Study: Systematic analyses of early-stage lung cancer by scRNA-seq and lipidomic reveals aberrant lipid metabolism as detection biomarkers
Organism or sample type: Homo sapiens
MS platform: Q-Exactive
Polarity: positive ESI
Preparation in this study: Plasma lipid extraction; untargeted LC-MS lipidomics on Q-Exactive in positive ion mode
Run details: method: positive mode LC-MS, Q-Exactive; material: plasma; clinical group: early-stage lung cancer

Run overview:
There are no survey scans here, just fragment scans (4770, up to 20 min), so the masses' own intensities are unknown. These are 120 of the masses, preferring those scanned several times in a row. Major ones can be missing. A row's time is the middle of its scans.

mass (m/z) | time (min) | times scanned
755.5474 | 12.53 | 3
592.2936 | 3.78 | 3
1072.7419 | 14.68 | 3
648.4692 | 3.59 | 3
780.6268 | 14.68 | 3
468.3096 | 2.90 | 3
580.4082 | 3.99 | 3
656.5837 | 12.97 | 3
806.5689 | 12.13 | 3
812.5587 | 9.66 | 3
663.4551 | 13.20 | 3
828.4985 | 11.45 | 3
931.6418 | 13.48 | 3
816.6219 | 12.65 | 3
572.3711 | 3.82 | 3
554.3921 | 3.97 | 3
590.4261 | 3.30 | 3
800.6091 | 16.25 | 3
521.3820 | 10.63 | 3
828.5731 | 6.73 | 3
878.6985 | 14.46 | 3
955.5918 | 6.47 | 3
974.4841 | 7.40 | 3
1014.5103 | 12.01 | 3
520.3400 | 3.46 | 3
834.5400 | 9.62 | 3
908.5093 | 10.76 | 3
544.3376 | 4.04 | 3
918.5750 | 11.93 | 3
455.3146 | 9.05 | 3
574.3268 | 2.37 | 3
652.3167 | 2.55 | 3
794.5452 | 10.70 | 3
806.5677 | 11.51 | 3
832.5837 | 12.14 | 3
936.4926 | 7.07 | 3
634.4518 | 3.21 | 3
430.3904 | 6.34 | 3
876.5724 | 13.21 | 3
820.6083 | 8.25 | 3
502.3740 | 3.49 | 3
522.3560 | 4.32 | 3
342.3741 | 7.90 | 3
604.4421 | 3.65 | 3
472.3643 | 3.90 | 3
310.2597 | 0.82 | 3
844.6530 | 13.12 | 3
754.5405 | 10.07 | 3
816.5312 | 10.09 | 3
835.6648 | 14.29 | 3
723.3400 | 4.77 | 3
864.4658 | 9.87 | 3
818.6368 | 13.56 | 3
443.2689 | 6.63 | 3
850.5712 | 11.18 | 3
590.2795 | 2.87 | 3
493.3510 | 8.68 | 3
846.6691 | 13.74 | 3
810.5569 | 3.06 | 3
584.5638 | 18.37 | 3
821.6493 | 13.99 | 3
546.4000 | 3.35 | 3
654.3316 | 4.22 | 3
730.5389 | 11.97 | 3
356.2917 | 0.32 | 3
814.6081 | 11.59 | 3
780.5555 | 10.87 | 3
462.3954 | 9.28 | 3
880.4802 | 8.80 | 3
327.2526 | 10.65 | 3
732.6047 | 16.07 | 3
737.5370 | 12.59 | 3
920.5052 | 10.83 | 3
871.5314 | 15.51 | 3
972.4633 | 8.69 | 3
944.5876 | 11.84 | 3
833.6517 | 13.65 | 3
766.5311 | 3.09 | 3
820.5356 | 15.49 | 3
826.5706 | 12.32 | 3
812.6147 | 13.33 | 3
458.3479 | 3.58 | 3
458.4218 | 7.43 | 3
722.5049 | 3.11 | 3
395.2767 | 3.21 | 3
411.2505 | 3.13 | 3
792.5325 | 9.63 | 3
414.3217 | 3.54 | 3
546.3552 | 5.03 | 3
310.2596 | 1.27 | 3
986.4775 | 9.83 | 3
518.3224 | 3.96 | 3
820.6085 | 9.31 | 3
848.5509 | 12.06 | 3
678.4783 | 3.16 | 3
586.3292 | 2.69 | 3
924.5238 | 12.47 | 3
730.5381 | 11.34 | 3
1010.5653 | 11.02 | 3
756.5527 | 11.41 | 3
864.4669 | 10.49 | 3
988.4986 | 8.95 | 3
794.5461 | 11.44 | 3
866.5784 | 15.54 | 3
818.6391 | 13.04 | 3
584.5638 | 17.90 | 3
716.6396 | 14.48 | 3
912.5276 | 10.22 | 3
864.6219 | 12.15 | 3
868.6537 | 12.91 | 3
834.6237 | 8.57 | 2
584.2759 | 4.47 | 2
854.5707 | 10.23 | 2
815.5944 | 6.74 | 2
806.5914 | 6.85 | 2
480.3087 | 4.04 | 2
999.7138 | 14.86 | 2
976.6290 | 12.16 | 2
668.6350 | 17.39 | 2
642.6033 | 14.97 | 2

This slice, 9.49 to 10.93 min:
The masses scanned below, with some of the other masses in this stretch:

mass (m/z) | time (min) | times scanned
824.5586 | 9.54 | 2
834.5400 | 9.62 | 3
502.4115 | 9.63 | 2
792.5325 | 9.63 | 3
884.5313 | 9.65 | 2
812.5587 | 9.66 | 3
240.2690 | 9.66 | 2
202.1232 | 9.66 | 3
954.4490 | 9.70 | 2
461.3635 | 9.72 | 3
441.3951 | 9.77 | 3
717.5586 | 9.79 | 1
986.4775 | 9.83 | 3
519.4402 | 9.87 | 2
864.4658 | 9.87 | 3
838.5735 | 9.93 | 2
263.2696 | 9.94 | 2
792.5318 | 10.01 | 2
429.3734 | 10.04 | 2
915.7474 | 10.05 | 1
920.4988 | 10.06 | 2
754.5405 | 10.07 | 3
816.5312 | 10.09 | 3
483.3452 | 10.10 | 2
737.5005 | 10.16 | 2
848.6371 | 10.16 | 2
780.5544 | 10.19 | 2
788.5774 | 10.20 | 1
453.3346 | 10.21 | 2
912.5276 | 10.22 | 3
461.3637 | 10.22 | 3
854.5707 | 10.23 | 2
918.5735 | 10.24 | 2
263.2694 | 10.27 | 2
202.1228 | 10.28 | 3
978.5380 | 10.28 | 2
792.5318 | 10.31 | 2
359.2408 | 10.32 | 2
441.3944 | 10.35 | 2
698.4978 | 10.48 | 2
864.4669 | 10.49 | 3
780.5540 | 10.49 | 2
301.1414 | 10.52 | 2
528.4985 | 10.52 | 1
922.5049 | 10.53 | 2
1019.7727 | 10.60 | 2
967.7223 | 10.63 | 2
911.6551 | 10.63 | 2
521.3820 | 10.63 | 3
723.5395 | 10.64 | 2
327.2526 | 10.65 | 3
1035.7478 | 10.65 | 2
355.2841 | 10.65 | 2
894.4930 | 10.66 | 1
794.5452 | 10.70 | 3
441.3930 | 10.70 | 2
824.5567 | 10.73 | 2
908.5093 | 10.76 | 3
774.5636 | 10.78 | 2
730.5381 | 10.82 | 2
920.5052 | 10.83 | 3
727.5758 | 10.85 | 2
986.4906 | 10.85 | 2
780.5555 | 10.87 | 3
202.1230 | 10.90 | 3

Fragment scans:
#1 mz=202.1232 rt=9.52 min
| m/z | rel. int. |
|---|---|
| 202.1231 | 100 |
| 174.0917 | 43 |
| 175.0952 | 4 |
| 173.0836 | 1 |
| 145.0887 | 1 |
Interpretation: Tentatively 6-ethoxy-2,4-dimethylquinoline, CCOc1ccc2nc(C)cc(C)c2c1 (C13H15NO, [M+H]+). Confidence 0.66.
Candidates for C13H15NO [M+H]+, with the chance of each:
6-ethoxy-2,4-dimethylquinoline, CCOc1ccc2nc(C)cc(C)c2c1 (0.66)
other (0.34)
Assigned peaks:
202.1231 = C13H16NO+ (precursor)
174.0917 = C11H12NO+ loss of C2H4

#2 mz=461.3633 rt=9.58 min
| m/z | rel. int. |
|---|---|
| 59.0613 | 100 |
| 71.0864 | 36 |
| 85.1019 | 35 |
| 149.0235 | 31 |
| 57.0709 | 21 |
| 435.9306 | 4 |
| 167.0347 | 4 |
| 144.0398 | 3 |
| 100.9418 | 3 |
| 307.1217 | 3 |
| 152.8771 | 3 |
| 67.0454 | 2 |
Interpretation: Ion C29H49O4+, likely [M+H]+ of C29H48O4; structure open. Confidence 0.84. Class: Benzene and substituted derivatives.
Candidates for C29H48O4 [M+H]+, with the chance of each:
CC(C)CCCCCCCCOC(=O)c1ccccc1C(=O)OCCCCCCCC(C)C (0.10)
1-O-decyl 2-O-undecyl benzene-1,2-dicarboxylate, CCCCCCCCCCCOC(=O)c1ccccc1C(=O)OCCCCCCCCCC (0.08)
CC(C)CCCCCCCCCCOC(=O)c1ccccc1C(=O)OCCCCCC(C)C (0.05)
1-O-decyl 2-O-(9-methyldecyl) benzene-1,2-dicarboxylate, CCCCCCCCCCOC(=O)c1ccccc1C(=O)OCCCCCCCCC(C)C (0.04)
2-O-(8-methylnonyl) 1-O-undecyl benzene-1,2-dicarboxylate, CCCCCCCCCCCOC(=O)c1ccccc1C(=O)OCCCCCCCC(C)C (0.03)
other (0.70)
Assigned peaks:
149.0235 = C8H5O3+
85.1019 = C6H13+
71.0864 = C5H11+
57.0709 = C4H9+

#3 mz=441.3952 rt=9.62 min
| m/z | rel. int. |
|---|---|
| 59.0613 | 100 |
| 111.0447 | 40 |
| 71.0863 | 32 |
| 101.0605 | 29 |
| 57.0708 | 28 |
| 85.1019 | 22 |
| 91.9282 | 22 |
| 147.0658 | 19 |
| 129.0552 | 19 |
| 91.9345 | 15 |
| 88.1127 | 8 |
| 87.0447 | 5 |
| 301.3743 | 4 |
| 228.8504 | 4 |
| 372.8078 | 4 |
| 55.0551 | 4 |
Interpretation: Ion C27H53O4+, likely [M+H]+ of C27H52O4; structure open. Confidence 0.89. Class: Fatty Acyls.
Candidates for C27H52O4 [M+H]+, with the chance of each:
CCCCCCCCCCCCCOC(=O)CCCCC(=O)OCCCCCCCC (in silico) (0.14)
other (0.86)
Assigned peaks:
147.0658 = C6H11O4+
129.0552 = C6H9O3+
111.0447 = C6H7O2+
101.0605 = C5H9O2+
87.0447 = C4H7O2+
85.1019 = C6H13+
71.0863 = C5H11+
57.0708 = C4H9+

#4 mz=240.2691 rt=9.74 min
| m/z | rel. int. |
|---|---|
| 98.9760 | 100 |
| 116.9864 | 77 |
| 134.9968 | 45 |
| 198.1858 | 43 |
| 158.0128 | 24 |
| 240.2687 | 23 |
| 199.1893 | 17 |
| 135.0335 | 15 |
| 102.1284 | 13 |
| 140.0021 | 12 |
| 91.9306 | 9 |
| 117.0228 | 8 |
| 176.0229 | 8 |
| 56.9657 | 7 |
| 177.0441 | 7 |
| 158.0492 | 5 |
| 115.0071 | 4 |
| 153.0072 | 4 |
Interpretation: Best ion formula, uncertain: C16H34N+. The call may need more than this one scan. Much of the strong signal is not assigned to this ion.

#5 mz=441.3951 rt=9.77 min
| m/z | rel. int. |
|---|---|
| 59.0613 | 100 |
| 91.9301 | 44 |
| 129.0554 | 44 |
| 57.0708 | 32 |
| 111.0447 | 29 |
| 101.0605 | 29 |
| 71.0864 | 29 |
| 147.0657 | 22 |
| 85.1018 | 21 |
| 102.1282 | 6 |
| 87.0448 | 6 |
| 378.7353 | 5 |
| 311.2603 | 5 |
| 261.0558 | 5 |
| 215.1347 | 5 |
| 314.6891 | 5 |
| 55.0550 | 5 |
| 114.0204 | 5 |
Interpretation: Ion C27H53O4+, likely [M+H]+ of C27H52O4; structure open. Confidence 0.88. Class: Fatty Acyls.
Candidates for C27H52O4 [M+H]+, with the chance of each:
CCCCCCCCCCCCCOC(=O)CCCCC(=O)OCCCCCCCC (in silico) (0.14)
other (0.86)
Assigned peaks:
311.2603 = C19H35O3+
147.0657 = C6H11O4+
129.0554 = C6H9O3+
111.0447 = C6H7O2+
101.0605 = C5H9O2+
87.0448 = C4H7O2+
85.1018 = C6H13+
71.0864 = C5H11+
57.0708 = C4H9+
55.0550 = C4H7+

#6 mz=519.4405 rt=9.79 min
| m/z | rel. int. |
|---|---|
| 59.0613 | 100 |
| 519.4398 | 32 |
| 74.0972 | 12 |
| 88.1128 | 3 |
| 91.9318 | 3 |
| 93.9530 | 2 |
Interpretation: Best ion formula, uncertain: C28H59N2O6+. This ion alone may not settle the call. Confidence 0.65.
Assigned peaks:
519.4398 = C28H59N2O6+ (precursor)
74.0972 = C4H12N+
59.0613 = C2H7N2+

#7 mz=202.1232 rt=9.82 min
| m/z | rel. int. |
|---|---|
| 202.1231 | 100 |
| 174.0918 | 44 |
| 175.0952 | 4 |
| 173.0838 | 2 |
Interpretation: Tentatively 6-ethoxy-2,4-dimethylquinoline, CCOc1ccc2nc(C)cc(C)c2c1 (C13H15NO, [M+H]+). Confidence 0.66.
Candidates for C13H15NO [M+H]+, with the chance of each:
6-ethoxy-2,4-dimethylquinoline, CCOc1ccc2nc(C)cc(C)c2c1 (0.66)
other (0.34)
Assigned peaks:
202.1231 = C13H16NO+ (precursor)
174.0918 = C11H12NO+ loss of C2H4

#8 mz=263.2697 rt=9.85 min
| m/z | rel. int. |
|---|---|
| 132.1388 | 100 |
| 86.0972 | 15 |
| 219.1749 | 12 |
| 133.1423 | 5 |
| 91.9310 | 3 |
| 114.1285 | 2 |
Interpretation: Best ion formula, uncertain: C14H35N2O2+. Confidence 0.78.
Assigned peaks:
132.1388 = C7H18NO+
86.0972 = C5H12N+

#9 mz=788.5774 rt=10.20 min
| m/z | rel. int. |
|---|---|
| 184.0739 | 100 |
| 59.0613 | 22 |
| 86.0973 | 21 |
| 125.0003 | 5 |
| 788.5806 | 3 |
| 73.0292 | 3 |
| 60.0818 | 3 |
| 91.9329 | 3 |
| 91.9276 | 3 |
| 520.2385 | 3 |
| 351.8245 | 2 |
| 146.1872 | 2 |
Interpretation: Best ion formula, uncertain: C43H83NO9P+.
Assigned peaks:
788.5806 = C43H83NO9P+ (precursor)
184.0739 = C5H15NO4P+
125.0003 = C2H6O4P+
86.0973 = C5H12N+

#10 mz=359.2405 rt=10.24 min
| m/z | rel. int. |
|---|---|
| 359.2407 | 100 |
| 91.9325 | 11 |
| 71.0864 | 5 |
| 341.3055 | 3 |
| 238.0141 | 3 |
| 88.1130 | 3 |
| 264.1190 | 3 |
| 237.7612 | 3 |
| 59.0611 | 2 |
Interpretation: Composition C17H36NaO6+; not identified further. This ion alone may not settle the call.

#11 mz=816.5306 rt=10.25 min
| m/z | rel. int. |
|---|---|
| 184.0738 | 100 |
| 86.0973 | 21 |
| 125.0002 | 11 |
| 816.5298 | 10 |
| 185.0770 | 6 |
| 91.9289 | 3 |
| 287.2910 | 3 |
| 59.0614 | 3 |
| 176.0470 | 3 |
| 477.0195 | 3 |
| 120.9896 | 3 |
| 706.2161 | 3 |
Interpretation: Best ion formula, uncertain: C41H80NNaO11P+. This ion alone may not settle the call. Confidence 0.59.
Assigned peaks:
86.0973 = C5H12N+

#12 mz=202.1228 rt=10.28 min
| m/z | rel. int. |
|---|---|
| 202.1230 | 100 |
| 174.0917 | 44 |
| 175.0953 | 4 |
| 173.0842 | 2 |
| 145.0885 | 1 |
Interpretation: Tentatively 6-ethoxy-2,4-dimethylquinoline, CCOc1ccc2nc(C)cc(C)c2c1 (C13H15NO, [M+H]+). Confidence 0.67.
Candidates for C13H15NO [M+H]+, with the chance of each:
6-ethoxy-2,4-dimethylquinoline, CCOc1ccc2nc(C)cc(C)c2c1 (0.67)
other (0.33)
Assigned peaks:
202.1230 = C13H16NO+ (precursor)
174.0917 = C11H12NO+ loss of C2H4

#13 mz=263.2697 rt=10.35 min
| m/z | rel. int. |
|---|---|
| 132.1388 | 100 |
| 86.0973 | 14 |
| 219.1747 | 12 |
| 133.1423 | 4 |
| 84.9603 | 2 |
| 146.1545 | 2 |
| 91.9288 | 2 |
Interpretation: Best ion formula, uncertain: C14H35N2O2+. Confidence 0.78.
Assigned peaks:
132.1388 = C7H18NO+
86.0973 = C5H12N+

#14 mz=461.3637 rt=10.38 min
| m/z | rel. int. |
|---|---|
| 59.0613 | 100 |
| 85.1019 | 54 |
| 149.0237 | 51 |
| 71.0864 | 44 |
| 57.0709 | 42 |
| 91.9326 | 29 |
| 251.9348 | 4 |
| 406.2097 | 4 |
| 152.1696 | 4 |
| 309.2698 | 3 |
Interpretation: Ion C29H49O4+, likely [M+H]+ of C29H48O4; structure open. Confidence 0.87. Class: Benzene and substituted derivatives.
Candidates for C29H48O4 [M+H]+, with the chance of each:
CC(C)CCCCCCCCOC(=O)c1ccccc1C(=O)OCCCCCCCC(C)C (0.10)
1-O-decyl 2-O-undecyl benzene-1,2-dicarboxylate, CCCCCCCCCCCOC(=O)c1ccccc1C(=O)OCCCCCCCCCC (0.08)
CC(C)CCCCCCCCCCOC(=O)c1ccccc1C(=O)OCCCCCC(C)C (0.05)
1-O-decyl 2-O-(9-methyldecyl) benzene-1,2-dicarboxylate, CCCCCCCCCCOC(=O)c1ccccc1C(=O)OCCCCCCCCC(C)C (0.04)
2-O-(8-methylnonyl) 1-O-undecyl benzene-1,2-dicarboxylate, CCCCCCCCCCCOC(=O)c1ccccc1C(=O)OCCCCCCCC(C)C (0.03)
other (0.70)
Assigned peaks:
149.0237 = C8H5O3+
85.1019 = C6H13+
71.0864 = C5H11+
57.0709 = C4H9+

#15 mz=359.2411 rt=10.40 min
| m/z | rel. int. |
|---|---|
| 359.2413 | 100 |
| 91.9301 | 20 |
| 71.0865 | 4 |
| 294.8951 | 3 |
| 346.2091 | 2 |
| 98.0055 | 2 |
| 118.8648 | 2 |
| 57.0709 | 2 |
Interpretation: Composition C17H36NaO6+; not identified further. This ion alone may not settle the call.

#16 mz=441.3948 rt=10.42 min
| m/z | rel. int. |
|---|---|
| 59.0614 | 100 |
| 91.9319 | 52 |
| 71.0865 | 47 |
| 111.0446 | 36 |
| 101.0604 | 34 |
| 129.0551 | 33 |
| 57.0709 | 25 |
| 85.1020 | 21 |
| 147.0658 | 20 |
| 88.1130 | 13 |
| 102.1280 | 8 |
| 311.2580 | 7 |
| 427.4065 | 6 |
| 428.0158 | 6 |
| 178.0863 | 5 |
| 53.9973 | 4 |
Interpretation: Ion C27H53O4+, likely [M+H]+ of C27H52O4; structure open. Confidence 0.88. Class: Fatty Acyls.
Candidates for C27H52O4 [M+H]+, with the chance of each:
CCCCCCCCCCCCCOC(=O)CCCCC(=O)OCCCCCCCC (in silico) (0.14)
other (0.86)
Assigned peaks:
311.2580 = C19H35O3+
147.0658 = C6H11O4+
129.0551 = C6H9O3+
111.0446 = C6H7O2+
101.0604 = C5H9O2+
85.1020 = C6H13+
71.0865 = C5H11+
57.0709 = C4H9+

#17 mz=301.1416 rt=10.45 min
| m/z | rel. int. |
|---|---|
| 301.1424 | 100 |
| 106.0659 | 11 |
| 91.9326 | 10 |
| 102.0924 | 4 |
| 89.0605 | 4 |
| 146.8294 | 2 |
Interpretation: Small ions: 106.0659 C7H8N+, 89.0605 C4H9O2+.

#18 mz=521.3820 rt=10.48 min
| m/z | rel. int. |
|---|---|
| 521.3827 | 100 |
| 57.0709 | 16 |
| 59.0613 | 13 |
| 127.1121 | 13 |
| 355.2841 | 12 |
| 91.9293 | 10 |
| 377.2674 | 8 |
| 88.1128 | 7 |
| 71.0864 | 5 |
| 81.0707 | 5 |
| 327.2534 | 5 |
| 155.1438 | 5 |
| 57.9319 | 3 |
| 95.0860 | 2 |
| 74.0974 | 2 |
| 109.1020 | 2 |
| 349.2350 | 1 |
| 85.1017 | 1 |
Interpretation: Ion C29H54NaO6+, likely [M+Na]+ of C29H54O6; structure open. Confidence 0.98. Class: Glycerolipids.
Assigned peaks:
521.3827 = C29H54NaO6+ (precursor)
377.2674 = C21H38NaO4+
349.2350 = C19H34NaO4+
155.1438 = C10H19O+
127.1121 = C8H15O+
109.1020 = C8H13+
95.0860 = C7H11+
85.1017 = C6H13+
81.0707 = C6H9+
71.0864 = C5H11+
57.0709 = C4H9+

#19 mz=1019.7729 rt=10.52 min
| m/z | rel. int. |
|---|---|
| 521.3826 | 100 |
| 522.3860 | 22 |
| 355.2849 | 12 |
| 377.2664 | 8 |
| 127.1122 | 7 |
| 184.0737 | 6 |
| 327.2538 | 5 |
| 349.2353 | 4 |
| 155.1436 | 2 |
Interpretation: Elutes with scan 18, and the two masses fit one molecule, C29H54O6, as [M+Na]+ there and [2M+Na]+ here. So this ion is probably C58H108NaO12+.

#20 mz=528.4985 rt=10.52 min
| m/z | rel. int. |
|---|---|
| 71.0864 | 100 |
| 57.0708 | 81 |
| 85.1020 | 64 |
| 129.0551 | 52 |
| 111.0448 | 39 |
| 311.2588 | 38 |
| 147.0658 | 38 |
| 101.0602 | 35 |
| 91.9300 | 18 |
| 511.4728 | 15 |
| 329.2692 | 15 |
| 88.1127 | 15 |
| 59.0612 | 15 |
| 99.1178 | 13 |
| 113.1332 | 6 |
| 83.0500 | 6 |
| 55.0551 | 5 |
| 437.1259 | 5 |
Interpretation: Ion C32H66NO4+, likely [M+NH4]+ of C32H62O4; structure open. Confidence 0.88. Class: Fatty Acyls.
Candidates for C32H62O4 [M+NH4]+, with the chance of each:
bis(11-methyldodecyl) hexanedioate, CC(C)CCCCCCCCCCOC(=O)CCCCC(=O)OCCCCCCCCCCC(C)C (0.16)
ditridecyl hexanedioate, CCCCCCCCCCCCCOC(=O)CCCCC(=O)OCCCCCCCCCCCCC (0.12)
other (0.72)
Assigned peaks:
511.4728 = C32H63O4+ loss of NH3
329.2692 = C19H37O4+
147.0658 = C6H11O4+
129.0551 = C6H9O3+
113.1332 = C8H17+
111.0448 = C6H7O2+
101.0602 = C5H9O2+
99.1178 = C7H15+
85.1020 = C6H13+
83.0500 = C5H7O+
71.0864 = C5H11+
57.0708 = C4H9+
55.0551 = C4H7+

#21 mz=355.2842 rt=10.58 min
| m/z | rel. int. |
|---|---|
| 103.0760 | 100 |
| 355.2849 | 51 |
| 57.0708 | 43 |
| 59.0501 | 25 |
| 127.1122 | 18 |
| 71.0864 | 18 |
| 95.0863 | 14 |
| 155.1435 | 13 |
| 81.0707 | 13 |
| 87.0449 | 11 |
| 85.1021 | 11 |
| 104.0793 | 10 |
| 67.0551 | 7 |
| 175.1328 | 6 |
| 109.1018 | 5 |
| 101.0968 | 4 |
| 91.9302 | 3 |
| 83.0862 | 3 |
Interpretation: Composition C21H39O4+; not identified further. A better scan would help confirm this. Confidence 0.97.
Assigned peaks:
355.2849 = C21H39O4+ (precursor)
175.1328 = C9H19O3+
155.1435 = C10H19O+
127.1122 = C8H15O+
109.1018 = C8H13+
103.0760 = C5H11O2+
101.0968 = C6H13O+
95.0863 = C7H11+
87.0449 = C4H7O2+
85.1021 = C6H13+
81.0707 = C6H9+
71.0864 = C5H11+
67.0551 = C5H7+
59.0501 = C3H7O+
57.0708 = C4H9+

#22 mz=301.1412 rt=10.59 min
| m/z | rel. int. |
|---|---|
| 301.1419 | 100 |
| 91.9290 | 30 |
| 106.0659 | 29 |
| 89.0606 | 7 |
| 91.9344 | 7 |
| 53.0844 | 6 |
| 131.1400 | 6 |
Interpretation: Small ions: 106.0659 C7H8N+, 89.0606 C4H9O2+.

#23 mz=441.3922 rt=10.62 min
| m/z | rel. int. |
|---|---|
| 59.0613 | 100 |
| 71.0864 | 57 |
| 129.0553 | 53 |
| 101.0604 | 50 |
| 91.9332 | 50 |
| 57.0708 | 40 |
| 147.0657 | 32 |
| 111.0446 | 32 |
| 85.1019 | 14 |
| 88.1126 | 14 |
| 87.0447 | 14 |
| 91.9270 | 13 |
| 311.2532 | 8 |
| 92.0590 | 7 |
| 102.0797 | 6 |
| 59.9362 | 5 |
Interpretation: Ion C27H53O4+, likely [M+H]+ of C27H52O4; structure open. Confidence 0.89. Class: Fatty Acyls.
Candidates for C27H52O4 [M+H]+, with the chance of each:
CCCCCCCCCCCCCOC(=O)CCCCC(=O)OCCCCCCCC (in silico) (0.14)
other (0.86)
Assigned peaks:
147.0657 = C6H11O4+
129.0553 = C6H9O3+
111.0446 = C6H7O2+
101.0604 = C5H9O2+
87.0447 = C4H7O2+
85.1019 = C6H13+
71.0864 = C5H11+
57.0708 = C4H9+

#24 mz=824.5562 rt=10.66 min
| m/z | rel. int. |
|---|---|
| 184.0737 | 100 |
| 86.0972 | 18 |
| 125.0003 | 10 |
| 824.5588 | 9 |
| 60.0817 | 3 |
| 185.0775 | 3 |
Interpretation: Probably PC 36:2, C44H84NO8P, as [M+K]+. This ion alone may not settle the call. Confidence 0.77.
Assigned peaks:
824.5588 = C44H84KNO8P+ (precursor)
86.0972 = C5H12N+

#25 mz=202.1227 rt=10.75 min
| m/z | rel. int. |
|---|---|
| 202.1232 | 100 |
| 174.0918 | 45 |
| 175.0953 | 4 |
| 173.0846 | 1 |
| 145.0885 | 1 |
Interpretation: Tentatively 6-ethoxy-2,4-dimethylquinoline, CCOc1ccc2nc(C)cc(C)c2c1 (C13H15NO, [M+H]+). Confidence 0.67. Class: Quinolines and derivatives.
Candidates for C13H15NO [M+H]+, with the chance of each:
6-ethoxy-2,4-dimethylquinoline, CCOc1ccc2nc(C)cc(C)c2c1 (0.67)
other (0.33)
Assigned peaks:
202.1232 = C13H16NO+ (precursor)
174.0918 = C11H12NO+ loss of C2H4

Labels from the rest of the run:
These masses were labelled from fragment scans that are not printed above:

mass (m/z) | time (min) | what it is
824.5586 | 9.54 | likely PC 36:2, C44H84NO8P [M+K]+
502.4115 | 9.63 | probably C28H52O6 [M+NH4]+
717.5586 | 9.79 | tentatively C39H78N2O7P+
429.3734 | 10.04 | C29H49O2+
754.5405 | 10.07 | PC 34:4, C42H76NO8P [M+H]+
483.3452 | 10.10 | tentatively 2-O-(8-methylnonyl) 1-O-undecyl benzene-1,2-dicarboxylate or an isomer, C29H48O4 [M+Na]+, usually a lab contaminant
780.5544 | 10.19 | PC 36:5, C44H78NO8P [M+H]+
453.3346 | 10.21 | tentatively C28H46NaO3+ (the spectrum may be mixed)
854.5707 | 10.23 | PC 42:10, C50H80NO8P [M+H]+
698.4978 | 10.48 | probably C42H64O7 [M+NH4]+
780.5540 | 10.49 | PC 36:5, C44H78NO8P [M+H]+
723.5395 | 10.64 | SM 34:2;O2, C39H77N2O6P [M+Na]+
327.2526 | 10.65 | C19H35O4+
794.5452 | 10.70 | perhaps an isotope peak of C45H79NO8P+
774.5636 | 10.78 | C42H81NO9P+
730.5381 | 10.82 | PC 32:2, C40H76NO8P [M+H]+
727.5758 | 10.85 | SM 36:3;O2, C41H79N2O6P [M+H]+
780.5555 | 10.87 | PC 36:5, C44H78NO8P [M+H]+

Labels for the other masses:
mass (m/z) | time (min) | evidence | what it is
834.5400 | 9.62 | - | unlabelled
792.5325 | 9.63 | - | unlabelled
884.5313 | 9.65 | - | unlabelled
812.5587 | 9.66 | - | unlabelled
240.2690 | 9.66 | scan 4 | tentatively C16H34N+ (the spectrum may be mixed)
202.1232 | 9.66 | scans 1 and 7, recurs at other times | tentatively 6-ethoxy-2,4-dimethylquinoline, C13H15NO [M+H]+ (perhaps background, or a peak's tail)
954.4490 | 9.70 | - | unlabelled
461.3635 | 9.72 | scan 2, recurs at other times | probably C29H48O4 [M+H]+ (perhaps background, or a peak's tail)
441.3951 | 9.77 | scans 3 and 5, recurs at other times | probably C27H52O4 [M+H]+ (perhaps background, or a peak's tail)
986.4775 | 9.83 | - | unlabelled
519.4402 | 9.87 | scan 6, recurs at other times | tentatively C28H59N2O6+ (perhaps background, or a peak's tail)
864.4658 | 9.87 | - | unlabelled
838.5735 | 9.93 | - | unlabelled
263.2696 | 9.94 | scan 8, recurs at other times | tentatively C14H35N2O2+ (perhaps background, or a peak's tail)
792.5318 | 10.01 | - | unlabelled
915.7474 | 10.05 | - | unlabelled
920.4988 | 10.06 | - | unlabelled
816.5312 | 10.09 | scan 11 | tentatively C41H80NNaO11P+
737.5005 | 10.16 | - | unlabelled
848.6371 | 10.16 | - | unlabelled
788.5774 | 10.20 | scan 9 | tentatively C43H83NO9P+
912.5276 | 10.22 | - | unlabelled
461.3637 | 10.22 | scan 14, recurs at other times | probably C29H48O4 [M+H]+ (perhaps background, or a peak's tail)
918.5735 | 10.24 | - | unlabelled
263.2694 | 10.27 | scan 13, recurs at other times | tentatively C14H35N2O2+ (perhaps background, or a peak's tail)
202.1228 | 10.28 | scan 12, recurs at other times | tentatively 6-ethoxy-2,4-dimethylquinoline, C13H15NO [M+H]+ (perhaps background, or a peak's tail)
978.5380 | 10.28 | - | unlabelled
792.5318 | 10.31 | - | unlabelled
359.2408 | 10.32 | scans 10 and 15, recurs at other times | probably C17H36NaO6+ (perhaps background, or a peak's tail)
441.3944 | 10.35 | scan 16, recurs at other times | probably C27H52O4 [M+H]+ (perhaps background, or a peak's tail)
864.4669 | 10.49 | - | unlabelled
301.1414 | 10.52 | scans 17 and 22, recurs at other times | unlabelled (perhaps background, or a peak's tail)
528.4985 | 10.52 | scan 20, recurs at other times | probably C32H62O4 [M+NH4]+ (perhaps background, or a peak's tail)
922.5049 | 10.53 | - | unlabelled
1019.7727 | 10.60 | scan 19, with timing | probably [2M+Na]+ of the molecule that gives 521.3820 (C29H54O6)
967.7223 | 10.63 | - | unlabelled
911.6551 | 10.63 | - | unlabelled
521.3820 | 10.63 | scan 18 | probably C29H54O6 [M+Na]+
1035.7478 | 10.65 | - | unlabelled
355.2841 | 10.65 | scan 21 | probably C21H39O4+
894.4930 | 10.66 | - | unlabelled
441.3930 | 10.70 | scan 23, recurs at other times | probably C27H52O4 [M+H]+ (perhaps background, or a peak's tail)
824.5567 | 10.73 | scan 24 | likely PC 36:2, C44H84NO8P [M+K]+
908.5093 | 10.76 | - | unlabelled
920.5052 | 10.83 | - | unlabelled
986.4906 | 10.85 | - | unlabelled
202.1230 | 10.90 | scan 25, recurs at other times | tentatively 6-ethoxy-2,4-dimethylquinoline, C13H15NO [M+H]+ (perhaps background, or a peak's tail)

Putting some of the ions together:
- At 10.63 min, 2 masses probably come from one molecule, C29H54O6: 521.3820 [M+Na]+ and 1019.7727 [2M+Na]+.